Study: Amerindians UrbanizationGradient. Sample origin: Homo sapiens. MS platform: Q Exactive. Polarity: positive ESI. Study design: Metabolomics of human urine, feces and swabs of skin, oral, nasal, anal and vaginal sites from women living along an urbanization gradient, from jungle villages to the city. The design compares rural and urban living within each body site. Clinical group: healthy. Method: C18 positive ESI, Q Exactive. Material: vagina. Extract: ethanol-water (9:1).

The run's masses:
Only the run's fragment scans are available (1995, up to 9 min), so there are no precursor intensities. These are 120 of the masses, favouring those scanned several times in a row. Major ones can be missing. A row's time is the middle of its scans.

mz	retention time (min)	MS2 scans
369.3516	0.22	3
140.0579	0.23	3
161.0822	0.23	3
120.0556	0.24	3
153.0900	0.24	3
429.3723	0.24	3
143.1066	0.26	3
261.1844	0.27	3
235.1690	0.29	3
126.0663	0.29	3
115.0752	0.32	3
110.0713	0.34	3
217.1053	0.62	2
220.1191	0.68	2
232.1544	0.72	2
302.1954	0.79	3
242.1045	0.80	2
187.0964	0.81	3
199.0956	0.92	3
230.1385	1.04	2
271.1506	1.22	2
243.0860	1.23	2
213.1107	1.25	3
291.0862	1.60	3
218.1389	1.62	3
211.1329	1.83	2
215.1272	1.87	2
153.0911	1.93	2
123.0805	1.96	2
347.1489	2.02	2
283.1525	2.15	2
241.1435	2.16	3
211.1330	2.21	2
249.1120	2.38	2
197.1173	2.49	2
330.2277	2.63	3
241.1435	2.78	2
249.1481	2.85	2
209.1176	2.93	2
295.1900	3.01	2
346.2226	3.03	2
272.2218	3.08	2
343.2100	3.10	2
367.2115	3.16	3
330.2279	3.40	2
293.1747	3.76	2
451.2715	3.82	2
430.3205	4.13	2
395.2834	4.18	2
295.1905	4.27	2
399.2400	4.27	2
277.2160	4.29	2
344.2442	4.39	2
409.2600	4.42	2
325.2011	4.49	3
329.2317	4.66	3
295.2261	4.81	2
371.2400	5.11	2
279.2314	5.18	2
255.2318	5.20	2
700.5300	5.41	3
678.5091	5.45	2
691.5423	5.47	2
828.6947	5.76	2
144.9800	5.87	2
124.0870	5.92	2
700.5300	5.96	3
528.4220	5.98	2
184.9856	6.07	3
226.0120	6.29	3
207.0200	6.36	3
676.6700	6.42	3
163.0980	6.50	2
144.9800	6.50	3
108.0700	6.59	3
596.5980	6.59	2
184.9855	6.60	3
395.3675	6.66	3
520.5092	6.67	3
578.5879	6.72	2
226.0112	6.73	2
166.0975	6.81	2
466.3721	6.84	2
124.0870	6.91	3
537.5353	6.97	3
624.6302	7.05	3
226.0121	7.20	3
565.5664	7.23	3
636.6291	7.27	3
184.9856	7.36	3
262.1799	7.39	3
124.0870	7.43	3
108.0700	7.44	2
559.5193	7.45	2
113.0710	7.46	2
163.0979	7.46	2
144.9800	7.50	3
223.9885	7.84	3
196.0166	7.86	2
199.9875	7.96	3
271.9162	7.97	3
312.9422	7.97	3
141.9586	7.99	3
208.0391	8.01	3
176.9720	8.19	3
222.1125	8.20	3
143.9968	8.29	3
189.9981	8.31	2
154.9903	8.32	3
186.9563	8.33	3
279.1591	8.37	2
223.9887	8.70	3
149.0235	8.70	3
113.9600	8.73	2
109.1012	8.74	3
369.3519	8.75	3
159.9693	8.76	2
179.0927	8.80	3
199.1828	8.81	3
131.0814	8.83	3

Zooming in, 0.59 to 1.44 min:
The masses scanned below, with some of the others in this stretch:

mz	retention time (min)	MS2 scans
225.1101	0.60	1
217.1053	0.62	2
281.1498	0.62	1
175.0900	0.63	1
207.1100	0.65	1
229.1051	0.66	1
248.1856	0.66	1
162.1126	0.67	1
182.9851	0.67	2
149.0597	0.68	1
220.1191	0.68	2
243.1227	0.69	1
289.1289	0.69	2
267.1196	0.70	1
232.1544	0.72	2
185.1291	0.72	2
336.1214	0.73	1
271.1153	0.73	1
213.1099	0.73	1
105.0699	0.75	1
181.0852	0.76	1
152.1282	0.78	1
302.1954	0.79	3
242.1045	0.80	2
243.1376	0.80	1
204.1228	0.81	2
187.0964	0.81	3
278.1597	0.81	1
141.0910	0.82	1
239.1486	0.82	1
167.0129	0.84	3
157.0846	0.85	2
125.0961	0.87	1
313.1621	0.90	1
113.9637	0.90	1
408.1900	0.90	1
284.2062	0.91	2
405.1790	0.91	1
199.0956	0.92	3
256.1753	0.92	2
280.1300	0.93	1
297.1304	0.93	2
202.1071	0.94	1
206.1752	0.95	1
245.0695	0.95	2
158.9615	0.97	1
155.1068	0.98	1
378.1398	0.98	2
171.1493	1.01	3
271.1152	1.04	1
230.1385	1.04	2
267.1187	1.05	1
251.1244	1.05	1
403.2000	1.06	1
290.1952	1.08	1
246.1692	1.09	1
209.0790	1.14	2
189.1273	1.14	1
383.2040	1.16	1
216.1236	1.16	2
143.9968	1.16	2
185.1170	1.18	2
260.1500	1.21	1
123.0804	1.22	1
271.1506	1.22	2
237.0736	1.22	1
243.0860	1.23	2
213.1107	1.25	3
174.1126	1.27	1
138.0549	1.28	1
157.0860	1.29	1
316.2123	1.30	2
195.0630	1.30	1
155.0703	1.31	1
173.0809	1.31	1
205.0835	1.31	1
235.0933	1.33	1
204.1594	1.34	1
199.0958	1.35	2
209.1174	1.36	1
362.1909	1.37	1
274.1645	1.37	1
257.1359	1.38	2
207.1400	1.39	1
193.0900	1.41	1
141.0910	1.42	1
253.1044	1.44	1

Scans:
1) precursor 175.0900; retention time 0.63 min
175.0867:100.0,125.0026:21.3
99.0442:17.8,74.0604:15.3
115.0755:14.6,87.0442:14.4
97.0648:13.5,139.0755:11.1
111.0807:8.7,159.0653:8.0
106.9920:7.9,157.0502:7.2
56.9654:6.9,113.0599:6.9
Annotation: Fragments with one fitting formula: 74.0604 C3H8NO+.

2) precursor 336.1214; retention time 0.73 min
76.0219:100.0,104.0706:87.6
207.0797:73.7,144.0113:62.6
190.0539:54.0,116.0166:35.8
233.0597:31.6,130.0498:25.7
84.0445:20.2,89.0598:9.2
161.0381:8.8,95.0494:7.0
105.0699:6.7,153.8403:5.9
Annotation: [M+H]+ of C12H21N3O6S; probably Glutathione ethyl ester, CCOC(=O)CNC(=O)C(CS)NC(=O)CCC(N)C(=O)O or a near isomer. (p = 0.71). Class: Carboxylic acids and derivatives.
Fragment ions: 233.0597 C8H13N2O4S+ (loss of C4H9NO2); 207.0797 C7H15N2O3S+ (loss of C5H7NO3); 190.0539 C7H12NO3S+ (loss of C5H10N2O3); 161.0381 C5H9N2O2S+ (loss of C7H13NO4); 144.0113 C5H6NO2S+ (loss of C7H16N2O4); 130.0498 C5H8NO3+; 116.0166 C4H6NOS+; 105.0699 C8H9+; 104.0706 C4H10NO2+; 95.0494 C6H7O+; 89.0598 C4H9O2+; 84.0445 C4H6NO+; 76.0219 C2H6NS+

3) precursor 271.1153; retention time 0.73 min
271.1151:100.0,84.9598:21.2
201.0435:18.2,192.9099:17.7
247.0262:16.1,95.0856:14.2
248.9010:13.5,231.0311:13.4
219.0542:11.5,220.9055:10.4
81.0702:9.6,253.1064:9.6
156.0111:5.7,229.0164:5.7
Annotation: Mass differences fit H2O to 253.1064. Fragments with one fitting formula: 95.0856 C7H11+, 81.0702 C6H9+.

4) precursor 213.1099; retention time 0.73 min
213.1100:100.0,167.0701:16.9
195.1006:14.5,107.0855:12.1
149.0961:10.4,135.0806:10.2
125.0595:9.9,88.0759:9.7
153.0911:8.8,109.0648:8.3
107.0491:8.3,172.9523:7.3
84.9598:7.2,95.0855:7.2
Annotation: Tentative composition C9H18NaO4+. The call may need more than this one scan. (p = 0.66).
Fragment ions: 213.1100 C9H18NaO4+ precursor; 195.1006 C9H16NaO3+ (loss of H2O); 153.0911 C9H13O2+; 135.0806 C9H11O+; 125.0595 C7H9O2+; 109.0648 C7H9O+; 107.0855 C8H11+; 107.0491 C7H7O+; 95.0855 C7H11+

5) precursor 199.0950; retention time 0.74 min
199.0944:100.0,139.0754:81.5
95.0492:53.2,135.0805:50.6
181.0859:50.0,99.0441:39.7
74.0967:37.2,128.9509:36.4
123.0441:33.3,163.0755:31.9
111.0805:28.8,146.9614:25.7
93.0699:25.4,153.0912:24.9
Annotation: Mass differences fit H2O to 181.0859. Fragments with one fitting formula: 93.0699 C7H9+.

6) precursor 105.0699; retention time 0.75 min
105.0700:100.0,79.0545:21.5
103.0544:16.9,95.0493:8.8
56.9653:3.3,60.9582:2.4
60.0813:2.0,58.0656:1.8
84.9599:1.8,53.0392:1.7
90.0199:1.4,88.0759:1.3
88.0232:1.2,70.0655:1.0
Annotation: The ion is C8H9+.

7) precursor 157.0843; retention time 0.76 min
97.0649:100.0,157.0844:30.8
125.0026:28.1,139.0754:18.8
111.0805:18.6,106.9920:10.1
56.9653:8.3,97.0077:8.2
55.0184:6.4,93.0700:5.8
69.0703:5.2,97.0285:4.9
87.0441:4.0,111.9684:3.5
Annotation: Tentative composition C6H14NaO3+. A better scan would help confirm this. (p = 0.65).
Fragment ions: 157.0844 C6H14NaO3+ precursor; 97.0649 C6H9O+; 69.0703 C5H9+; 55.0184 C3H3O+

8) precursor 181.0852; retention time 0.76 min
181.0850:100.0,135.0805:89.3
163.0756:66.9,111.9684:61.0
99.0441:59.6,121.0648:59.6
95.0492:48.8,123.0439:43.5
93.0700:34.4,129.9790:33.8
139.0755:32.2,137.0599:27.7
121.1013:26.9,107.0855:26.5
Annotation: Tentative composition C10H13O3+. A better scan would help confirm this. (p = 0.87).
Fragment ions: 181.0850 C10H13O3+ precursor; 163.0756 C10H11O2+ (loss of H2O); 139.0755 C8H11O2+ (loss of C2H2O); 137.0599 C8H9O2+ (loss of C2H4O); 135.0805 C9H11O+ (loss of CH2O2); 123.0439 C7H7O2+ (loss of C3H6O); 121.0648 C8H9O+ (loss of C2H4O2); 107.0855 C8H11+ (loss of C2H2O3); 99.0441 C5H7O2+ (loss of C5H6O); 95.0492 C6H7O+ (loss of C4H6O2); 93.0700 C7H9+ (loss of C3H4O3)

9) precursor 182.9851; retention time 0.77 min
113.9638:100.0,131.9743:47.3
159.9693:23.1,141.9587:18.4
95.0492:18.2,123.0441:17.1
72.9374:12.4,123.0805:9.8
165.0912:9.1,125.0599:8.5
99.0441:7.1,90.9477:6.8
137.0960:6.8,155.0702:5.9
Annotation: Likely iron adduct ion: FeC5H7N2O2+. A better scan would help confirm this. (p = 0.92)

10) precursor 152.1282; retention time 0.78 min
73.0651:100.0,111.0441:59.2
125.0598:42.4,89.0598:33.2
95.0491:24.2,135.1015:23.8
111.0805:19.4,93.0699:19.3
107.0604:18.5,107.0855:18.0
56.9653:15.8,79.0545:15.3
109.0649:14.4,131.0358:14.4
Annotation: [M+NH4]+ of C6H14O3; best candidate, uncertain: 2-(2-Ethoxyethoxy)ethanol, CCOCCOCCO. Much of the strong signal is not assigned to this ion.

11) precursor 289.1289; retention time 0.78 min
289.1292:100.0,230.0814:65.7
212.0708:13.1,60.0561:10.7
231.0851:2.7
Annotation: Tentative composition C14H17N4O3+. (p = 0.63).
Fragment ions: 289.1292 C14H17N4O3+ precursor; 230.0814 C13H12NO3+ (loss of CH5N3); 212.0708 C13H10NO2+ (loss of CH7N3O)

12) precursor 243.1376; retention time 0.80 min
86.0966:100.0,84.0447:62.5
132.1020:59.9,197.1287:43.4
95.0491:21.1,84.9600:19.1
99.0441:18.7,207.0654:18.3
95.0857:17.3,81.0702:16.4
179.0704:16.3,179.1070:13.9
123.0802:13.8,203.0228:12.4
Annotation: Fragments with one fitting formula: 95.0857 C7H11+, 86.0966 C5H12N+, 81.0702 C6H9+. Commonly read as 86.0966 (leucine or isoleucine immonium), though other structures fit.

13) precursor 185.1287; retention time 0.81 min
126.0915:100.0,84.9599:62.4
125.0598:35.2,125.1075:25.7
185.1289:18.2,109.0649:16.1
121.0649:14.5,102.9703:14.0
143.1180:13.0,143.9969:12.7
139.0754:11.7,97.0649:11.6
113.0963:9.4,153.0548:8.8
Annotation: Likely formula C9H16N2O2 ([M+H]+, ion C9H17N2O2+). (p = 0.89).
Fragment ions: 185.1289 C9H17N2O2+ precursor; 143.1180 C7H15N2O+ (loss of C2H2O); 139.0754 C8H11O2+ (loss of CH6N2); 126.0915 C7H12NO+ (loss of C2H5NO); 125.0598 C7H9O2+ (loss of C2H8N2); 121.0649 C8H9O+; 113.0963 C7H13O+ (loss of C2H4N2O); 109.0649 C7H9O+ (loss of C2H8N2O); 97.0649 C6H9O+ (loss of C3H8N2O)
Candidates for C9H16N2O2 [M+H]+, with the chance of each: N-[3-(2-oxopyrrolidin-1-yl)propyl]acetamide, CC(=O)NCCCN1CCCC1=O, p=0.49; none of these, p=0.51

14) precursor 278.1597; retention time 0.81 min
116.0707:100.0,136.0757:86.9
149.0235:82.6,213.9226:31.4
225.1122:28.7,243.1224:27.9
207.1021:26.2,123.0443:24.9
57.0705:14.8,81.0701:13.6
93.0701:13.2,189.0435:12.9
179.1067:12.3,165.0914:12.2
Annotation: Tentative composition C12H24NO6+. (p = 0.81).
Fragment ions: 243.1224 C12H19O5+ (loss of H2O + NH3); 225.1122 C12H17O4+ (loss of 2 H2O + NH3); 207.1021 C12H15O3+; 179.1067 C11H15O2+; 165.0914 C10H13O2+; 149.0235 C8H5O3+; 123.0443 C7H7O2+; 93.0701 C7H9+; 81.0701 C6H9+ (loss of C6H15NO6); 57.0705 C4H9+

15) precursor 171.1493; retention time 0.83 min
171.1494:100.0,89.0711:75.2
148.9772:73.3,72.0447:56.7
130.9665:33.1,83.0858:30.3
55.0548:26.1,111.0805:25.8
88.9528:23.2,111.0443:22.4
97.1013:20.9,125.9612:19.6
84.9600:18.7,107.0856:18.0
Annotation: Tentative composition C9H19N2O+. (p = 0.67).
Fragment ions: 171.1494 C9H19N2O+ precursor; 111.0805 C7H11O+ (loss of C2H8N2); 107.0856 C8H11+; 97.1013 C7H13+ (loss of C2H6N2O); 89.0711 C3H9N2O+ (loss of C6H10); 83.0858 C6H11+ (loss of C3H8N2O); 72.0447 C3H6NO+ (loss of C6H13N); 55.0548 C4H7+ (loss of C5H12N2O)

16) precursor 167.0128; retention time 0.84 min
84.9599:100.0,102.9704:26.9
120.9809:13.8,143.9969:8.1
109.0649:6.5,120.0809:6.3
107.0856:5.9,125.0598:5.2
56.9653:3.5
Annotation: Reads as inorganic or metal-containing ion. (p = 0.80)

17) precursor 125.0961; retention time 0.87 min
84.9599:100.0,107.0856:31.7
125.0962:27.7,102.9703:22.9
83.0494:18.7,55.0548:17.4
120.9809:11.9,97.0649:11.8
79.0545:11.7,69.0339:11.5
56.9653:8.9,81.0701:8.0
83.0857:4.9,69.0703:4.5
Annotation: Tentative composition C8H13O+. May be an in-source fragment. Much of the strong signal is not assigned to this ion.

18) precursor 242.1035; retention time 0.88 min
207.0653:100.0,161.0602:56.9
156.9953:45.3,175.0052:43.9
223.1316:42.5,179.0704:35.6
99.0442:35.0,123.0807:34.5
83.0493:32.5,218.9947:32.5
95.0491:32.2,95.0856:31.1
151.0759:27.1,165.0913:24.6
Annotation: Fragments with one fitting formula: 95.0856 C7H11+.

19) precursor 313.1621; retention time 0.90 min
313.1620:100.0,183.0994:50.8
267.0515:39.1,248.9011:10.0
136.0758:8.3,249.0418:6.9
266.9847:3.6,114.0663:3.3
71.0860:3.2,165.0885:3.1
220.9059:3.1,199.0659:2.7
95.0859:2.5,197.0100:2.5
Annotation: The ion is C14H26NaO6+. A better scan would help confirm this.

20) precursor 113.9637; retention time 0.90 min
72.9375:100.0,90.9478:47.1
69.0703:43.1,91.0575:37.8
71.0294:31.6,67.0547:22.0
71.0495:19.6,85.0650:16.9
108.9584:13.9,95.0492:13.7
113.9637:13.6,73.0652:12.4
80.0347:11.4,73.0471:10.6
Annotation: Likely iron adduct ion: FeC2H4NO+. A better scan would help confirm this. (p = 0.95)

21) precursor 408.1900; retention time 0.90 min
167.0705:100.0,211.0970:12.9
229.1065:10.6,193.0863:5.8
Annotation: Tentatively COc1cc(CC(O)CO)cc(OC)c1OC1OC(CO)C(O)C(O)C1O or a related isomer (C17H26O10, [M+NH4]+). (p = 0.53).
Fragment ions: 229.1065 C11H17O5+ (loss of C6H13NO5); 211.0970 C11H15O4+ (loss of C6H15NO6); 193.0863 C11H13O3+; 167.0705 C9H11O3+

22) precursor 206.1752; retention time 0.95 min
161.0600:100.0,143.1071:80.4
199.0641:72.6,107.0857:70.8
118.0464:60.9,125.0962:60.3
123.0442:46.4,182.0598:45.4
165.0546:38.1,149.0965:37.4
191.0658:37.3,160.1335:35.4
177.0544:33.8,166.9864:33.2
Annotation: Tentative composition C10H24NO3+. Much of the strong signal is not assigned to this ion.

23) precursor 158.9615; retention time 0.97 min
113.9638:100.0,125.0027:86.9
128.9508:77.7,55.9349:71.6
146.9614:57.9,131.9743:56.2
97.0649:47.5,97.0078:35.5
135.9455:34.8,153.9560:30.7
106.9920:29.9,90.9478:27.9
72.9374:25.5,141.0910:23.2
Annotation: Reads as salt cluster ion. (p = 0.97)

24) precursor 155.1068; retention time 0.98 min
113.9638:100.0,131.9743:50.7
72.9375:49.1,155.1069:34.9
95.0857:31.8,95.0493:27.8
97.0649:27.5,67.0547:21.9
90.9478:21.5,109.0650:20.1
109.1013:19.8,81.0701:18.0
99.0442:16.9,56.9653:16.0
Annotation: Likely formula C9H14O2 ([M+H]+, ion C9H15O2+). (p = 0.75).
Fragment ions: 155.1069 C9H15O2+ precursor; 109.1013 C8H13+ (loss of CH2O2); 109.0650 C7H9O+ (loss of C2H6O); 99.0442 C5H7O2+ (loss of C4H8); 97.0649 C6H9O+ (loss of C3H6O); 95.0857 C7H11+ (loss of C2H4O2); 95.0493 C6H7O+ (loss of C3H8O); 81.0701 C6H9+ (loss of C3H6O2); 67.0547 C5H7+ (loss of C4H8O2)

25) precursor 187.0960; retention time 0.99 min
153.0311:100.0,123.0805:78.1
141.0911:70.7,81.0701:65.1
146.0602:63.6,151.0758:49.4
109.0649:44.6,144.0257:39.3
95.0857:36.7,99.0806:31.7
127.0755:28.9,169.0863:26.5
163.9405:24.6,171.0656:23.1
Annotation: Likely formula C9H14O4 ([M+H]+, ion C9H15O4+). (p = 0.95).
Fragment ions: 171.0656 C8H11O4+ (loss of CH4); 169.0863 C9H13O3+ (loss of H2O); 151.0758 C9H11O2+ (loss of 2 H2O); 141.0911 C8H13O2+ (loss of CH2O2); 127.0755 C7H11O2+ (loss of C2H4O2); 109.0649 C7H9O+ (loss of C2H6O3); 99.0806 C6H11O+ (loss of C3H4O3); 95.0857 C7H11+ (loss of C2H4O4); 81.0701 C6H9+ (loss of C3H6O4)

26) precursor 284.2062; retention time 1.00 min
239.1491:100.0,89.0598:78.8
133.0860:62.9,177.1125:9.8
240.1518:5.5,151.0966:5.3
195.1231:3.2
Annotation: [M+NH4]+ of C12H26O6; best candidate, uncertain: 3,6,9,12,15-Pentaoxaheptadecan-1-ol, CCOCCOCCOCCOCCOCCO. (p = 0.55). Class: Organooxygen compounds.
Fragment ions: 239.1491 C10H23O6+ (loss of C2H7N); 151.0966 C6H15O4+ (loss of C6H15NO2); 89.0598 C4H9O2+
Candidates for C12H26O6 [M+NH4]+, with the chance of each: 3,6,9,12,15-Pentaoxaheptadecan-1-ol, CCOCCOCCOCCOCCOCCO, p=0.55; none of these, p=0.45

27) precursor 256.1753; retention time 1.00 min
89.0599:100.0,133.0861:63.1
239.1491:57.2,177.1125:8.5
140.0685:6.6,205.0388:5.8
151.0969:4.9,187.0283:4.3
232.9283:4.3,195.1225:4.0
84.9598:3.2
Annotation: Likely pentaethylene glycol, OCCOCCOCCOCCOCCO (C10H22O6, [M+NH4]+). (p = 0.90). Class: Organooxygen compounds.
Fragment ions: 239.1491 C10H23O6+ (loss of NH3); 177.1125 C8H17O4+ (piece *CCOCCOCCOCCO); 151.0969 C6H15O4+ (piece *OCCOCCOCCO); 89.0599 C4H9O2+ (piece *CCOCCO)
Candidates for C10H22O6 [M+NH4]+, with the chance of each: pentaethylene glycol, OCCOCCOCCOCCOCCO, p=0.90; none of these, p=0.10

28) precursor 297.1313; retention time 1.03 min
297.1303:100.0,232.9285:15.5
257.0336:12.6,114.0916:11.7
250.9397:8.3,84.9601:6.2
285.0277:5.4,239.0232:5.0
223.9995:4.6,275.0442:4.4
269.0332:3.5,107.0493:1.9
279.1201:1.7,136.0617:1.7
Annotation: Tentative composition C13H22NaO6+. The call may need more than this one scan.

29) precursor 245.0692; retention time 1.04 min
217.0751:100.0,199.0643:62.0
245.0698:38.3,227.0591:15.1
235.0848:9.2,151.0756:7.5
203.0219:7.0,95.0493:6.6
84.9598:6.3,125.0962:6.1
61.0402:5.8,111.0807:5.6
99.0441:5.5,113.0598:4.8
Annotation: Formula candidates: C10H14ClN2O3+, score 0.35. Mass differences fit H2O to 227.0591, CO to 217.0751, CH2O2 to 199.0643.

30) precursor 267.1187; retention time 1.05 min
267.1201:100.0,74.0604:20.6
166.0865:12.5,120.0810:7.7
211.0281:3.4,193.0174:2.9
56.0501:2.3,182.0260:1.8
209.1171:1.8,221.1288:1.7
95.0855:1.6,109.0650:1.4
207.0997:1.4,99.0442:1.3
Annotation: Fragments with one fitting formula: 95.0855 C7H11+, 74.0604 C3H8NO+, 56.0501 C3H6N+.

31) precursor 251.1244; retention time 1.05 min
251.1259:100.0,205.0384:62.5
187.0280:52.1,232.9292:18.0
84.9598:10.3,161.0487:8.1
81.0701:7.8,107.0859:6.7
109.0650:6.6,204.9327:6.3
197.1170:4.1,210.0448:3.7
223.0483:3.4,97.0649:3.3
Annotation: Tentative composition C12H20NaO4+. This ion alone may not settle the call.

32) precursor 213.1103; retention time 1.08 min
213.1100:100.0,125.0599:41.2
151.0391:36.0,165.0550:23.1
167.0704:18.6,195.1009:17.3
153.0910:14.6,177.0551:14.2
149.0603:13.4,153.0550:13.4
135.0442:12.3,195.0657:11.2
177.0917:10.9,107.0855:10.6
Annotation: Mass differences fit H2O to 195.1009. Fragments with one fitting formula: 107.0855 C8H11+.

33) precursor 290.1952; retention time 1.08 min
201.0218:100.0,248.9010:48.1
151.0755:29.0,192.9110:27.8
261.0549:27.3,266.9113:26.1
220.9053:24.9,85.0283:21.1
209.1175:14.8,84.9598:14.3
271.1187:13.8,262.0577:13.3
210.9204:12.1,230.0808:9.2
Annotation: Fragments with one fitting formula: 85.0283 C4H5O2+.

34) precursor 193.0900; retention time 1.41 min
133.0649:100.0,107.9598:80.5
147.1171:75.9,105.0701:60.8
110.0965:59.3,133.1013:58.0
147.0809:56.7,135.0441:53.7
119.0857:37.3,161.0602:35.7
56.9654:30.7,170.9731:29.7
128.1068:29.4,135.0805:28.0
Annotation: No annotation.

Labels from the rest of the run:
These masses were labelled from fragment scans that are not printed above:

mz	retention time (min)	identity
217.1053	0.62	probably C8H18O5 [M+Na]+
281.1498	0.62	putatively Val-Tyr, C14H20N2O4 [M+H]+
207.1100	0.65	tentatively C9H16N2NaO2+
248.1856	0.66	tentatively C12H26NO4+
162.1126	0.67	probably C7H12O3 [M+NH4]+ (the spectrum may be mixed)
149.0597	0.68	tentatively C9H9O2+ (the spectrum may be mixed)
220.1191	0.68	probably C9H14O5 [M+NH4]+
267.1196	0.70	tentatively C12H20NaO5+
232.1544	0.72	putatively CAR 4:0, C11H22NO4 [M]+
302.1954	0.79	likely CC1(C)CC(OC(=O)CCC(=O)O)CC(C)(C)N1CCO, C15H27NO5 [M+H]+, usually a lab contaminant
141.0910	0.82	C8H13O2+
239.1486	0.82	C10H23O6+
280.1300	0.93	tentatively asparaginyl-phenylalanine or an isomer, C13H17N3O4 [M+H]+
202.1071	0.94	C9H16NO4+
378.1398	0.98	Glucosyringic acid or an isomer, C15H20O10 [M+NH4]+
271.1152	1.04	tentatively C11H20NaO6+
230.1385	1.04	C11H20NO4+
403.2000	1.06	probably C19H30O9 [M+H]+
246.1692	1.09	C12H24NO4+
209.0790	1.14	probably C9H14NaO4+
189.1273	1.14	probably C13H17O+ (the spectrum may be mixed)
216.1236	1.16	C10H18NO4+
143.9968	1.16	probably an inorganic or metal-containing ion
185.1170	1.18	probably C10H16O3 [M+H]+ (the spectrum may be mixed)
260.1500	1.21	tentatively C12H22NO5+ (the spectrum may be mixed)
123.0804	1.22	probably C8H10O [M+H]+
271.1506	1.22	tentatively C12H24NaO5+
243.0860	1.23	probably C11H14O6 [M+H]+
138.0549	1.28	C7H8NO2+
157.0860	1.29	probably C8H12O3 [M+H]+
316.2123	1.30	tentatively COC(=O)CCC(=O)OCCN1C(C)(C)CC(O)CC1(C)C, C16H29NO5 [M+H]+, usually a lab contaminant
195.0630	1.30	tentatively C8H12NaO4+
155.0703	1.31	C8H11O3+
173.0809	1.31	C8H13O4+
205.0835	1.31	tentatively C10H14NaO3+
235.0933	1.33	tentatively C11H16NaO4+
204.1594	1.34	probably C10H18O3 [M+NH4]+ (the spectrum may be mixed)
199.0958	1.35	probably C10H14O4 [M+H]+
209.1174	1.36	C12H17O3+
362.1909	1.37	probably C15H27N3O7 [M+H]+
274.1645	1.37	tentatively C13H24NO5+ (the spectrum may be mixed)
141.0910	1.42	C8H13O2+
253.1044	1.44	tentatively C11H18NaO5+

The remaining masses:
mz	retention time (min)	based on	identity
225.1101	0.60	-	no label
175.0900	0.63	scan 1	no label
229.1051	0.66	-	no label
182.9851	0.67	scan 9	probably an iron adduct ion
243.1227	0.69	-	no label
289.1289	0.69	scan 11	tentatively C14H17N4O3+
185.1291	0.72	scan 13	probably C9H16N2O2 [M+H]+
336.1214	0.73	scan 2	likely Glutathione ethyl ester or an isomer, C12H21N3O6S [M+H]+
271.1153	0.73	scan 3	no label
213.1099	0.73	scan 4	tentatively C9H18NaO4+
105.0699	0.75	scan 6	probably C8H9+
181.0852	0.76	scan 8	tentatively C10H13O3+
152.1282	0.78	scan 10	tentatively 2-(2-Ethoxyethoxy)ethanol, C6H14O3 [M+NH4]+ (the spectrum may be mixed), usually a lab contaminant
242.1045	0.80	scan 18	no label
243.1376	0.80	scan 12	no label
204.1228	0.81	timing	probably [M+NH4]+ of the molecule that gives 187.0964 (C9H14O4)
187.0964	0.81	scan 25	probably C9H14O4 [M+H]+
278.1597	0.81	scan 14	tentatively C12H24NO6+
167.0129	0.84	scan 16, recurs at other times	probably an inorganic or metal-containing ion (perhaps background, or a peak's tail)
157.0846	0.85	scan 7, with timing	probably [M+Na]+ of the molecule that gives 152.1282 (tentatively 2-(2-Ethoxyethoxy)ethanol), usually a lab contaminant
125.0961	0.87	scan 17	tentatively C8H13O+ (the spectrum may be mixed)
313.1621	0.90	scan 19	probably C14H26NaO6+
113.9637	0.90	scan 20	probably an iron adduct ion
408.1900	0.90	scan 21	tentatively COc1cc(CC(O)CO)cc(OC)c1OC1OC(CO)C(O)C(O)C1O or an isomer, C17H26O10 [M+NH4]+
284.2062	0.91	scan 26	tentatively 3,6,9,12,15-Pentaoxaheptadecan-1-ol, C12H26O6 [M+NH4]+, usually a lab contaminant
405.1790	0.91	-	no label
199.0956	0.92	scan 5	no label
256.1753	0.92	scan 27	likely pentaethylene glycol, C10H22O6 [M+NH4]+, usually a lab contaminant
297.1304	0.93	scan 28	tentatively C13H22NaO6+
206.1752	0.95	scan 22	tentatively C10H24NO3+ (the spectrum may be mixed)
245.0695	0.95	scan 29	no label
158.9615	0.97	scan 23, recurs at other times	probably a salt cluster ion (perhaps background, or a peak's tail)
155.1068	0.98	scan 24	probably C9H14O2 [M+H]+
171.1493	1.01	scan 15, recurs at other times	tentatively C9H19N2O+ (perhaps background, or a peak's tail)
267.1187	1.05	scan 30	no label
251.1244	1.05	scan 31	tentatively C12H20NaO4+
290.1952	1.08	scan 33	no label
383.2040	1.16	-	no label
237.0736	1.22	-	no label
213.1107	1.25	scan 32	no label
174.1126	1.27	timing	probably [M+NH4]+ of the molecule that gives 157.0860 (C8H12O3)
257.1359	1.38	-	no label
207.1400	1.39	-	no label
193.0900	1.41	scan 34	no label

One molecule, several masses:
- At 0.78 min, 2 masses probably come from one molecule, tentatively 2-(2-Ethoxyethoxy)ethanol (C6H14O3), usually a lab contaminant: 152.1282 [M+NH4]+ and 157.0846 [M+Na]+.
- At 0.81 min, 2 masses probably come from one molecule, C9H14O4: 187.0964 [M+H]+ and 204.1228 [M+NH4]+.
- At 1.29 min, 2 masses probably come from one molecule, C8H12O3: 157.0860 [M+H]+ and 174.1126 [M+NH4]+.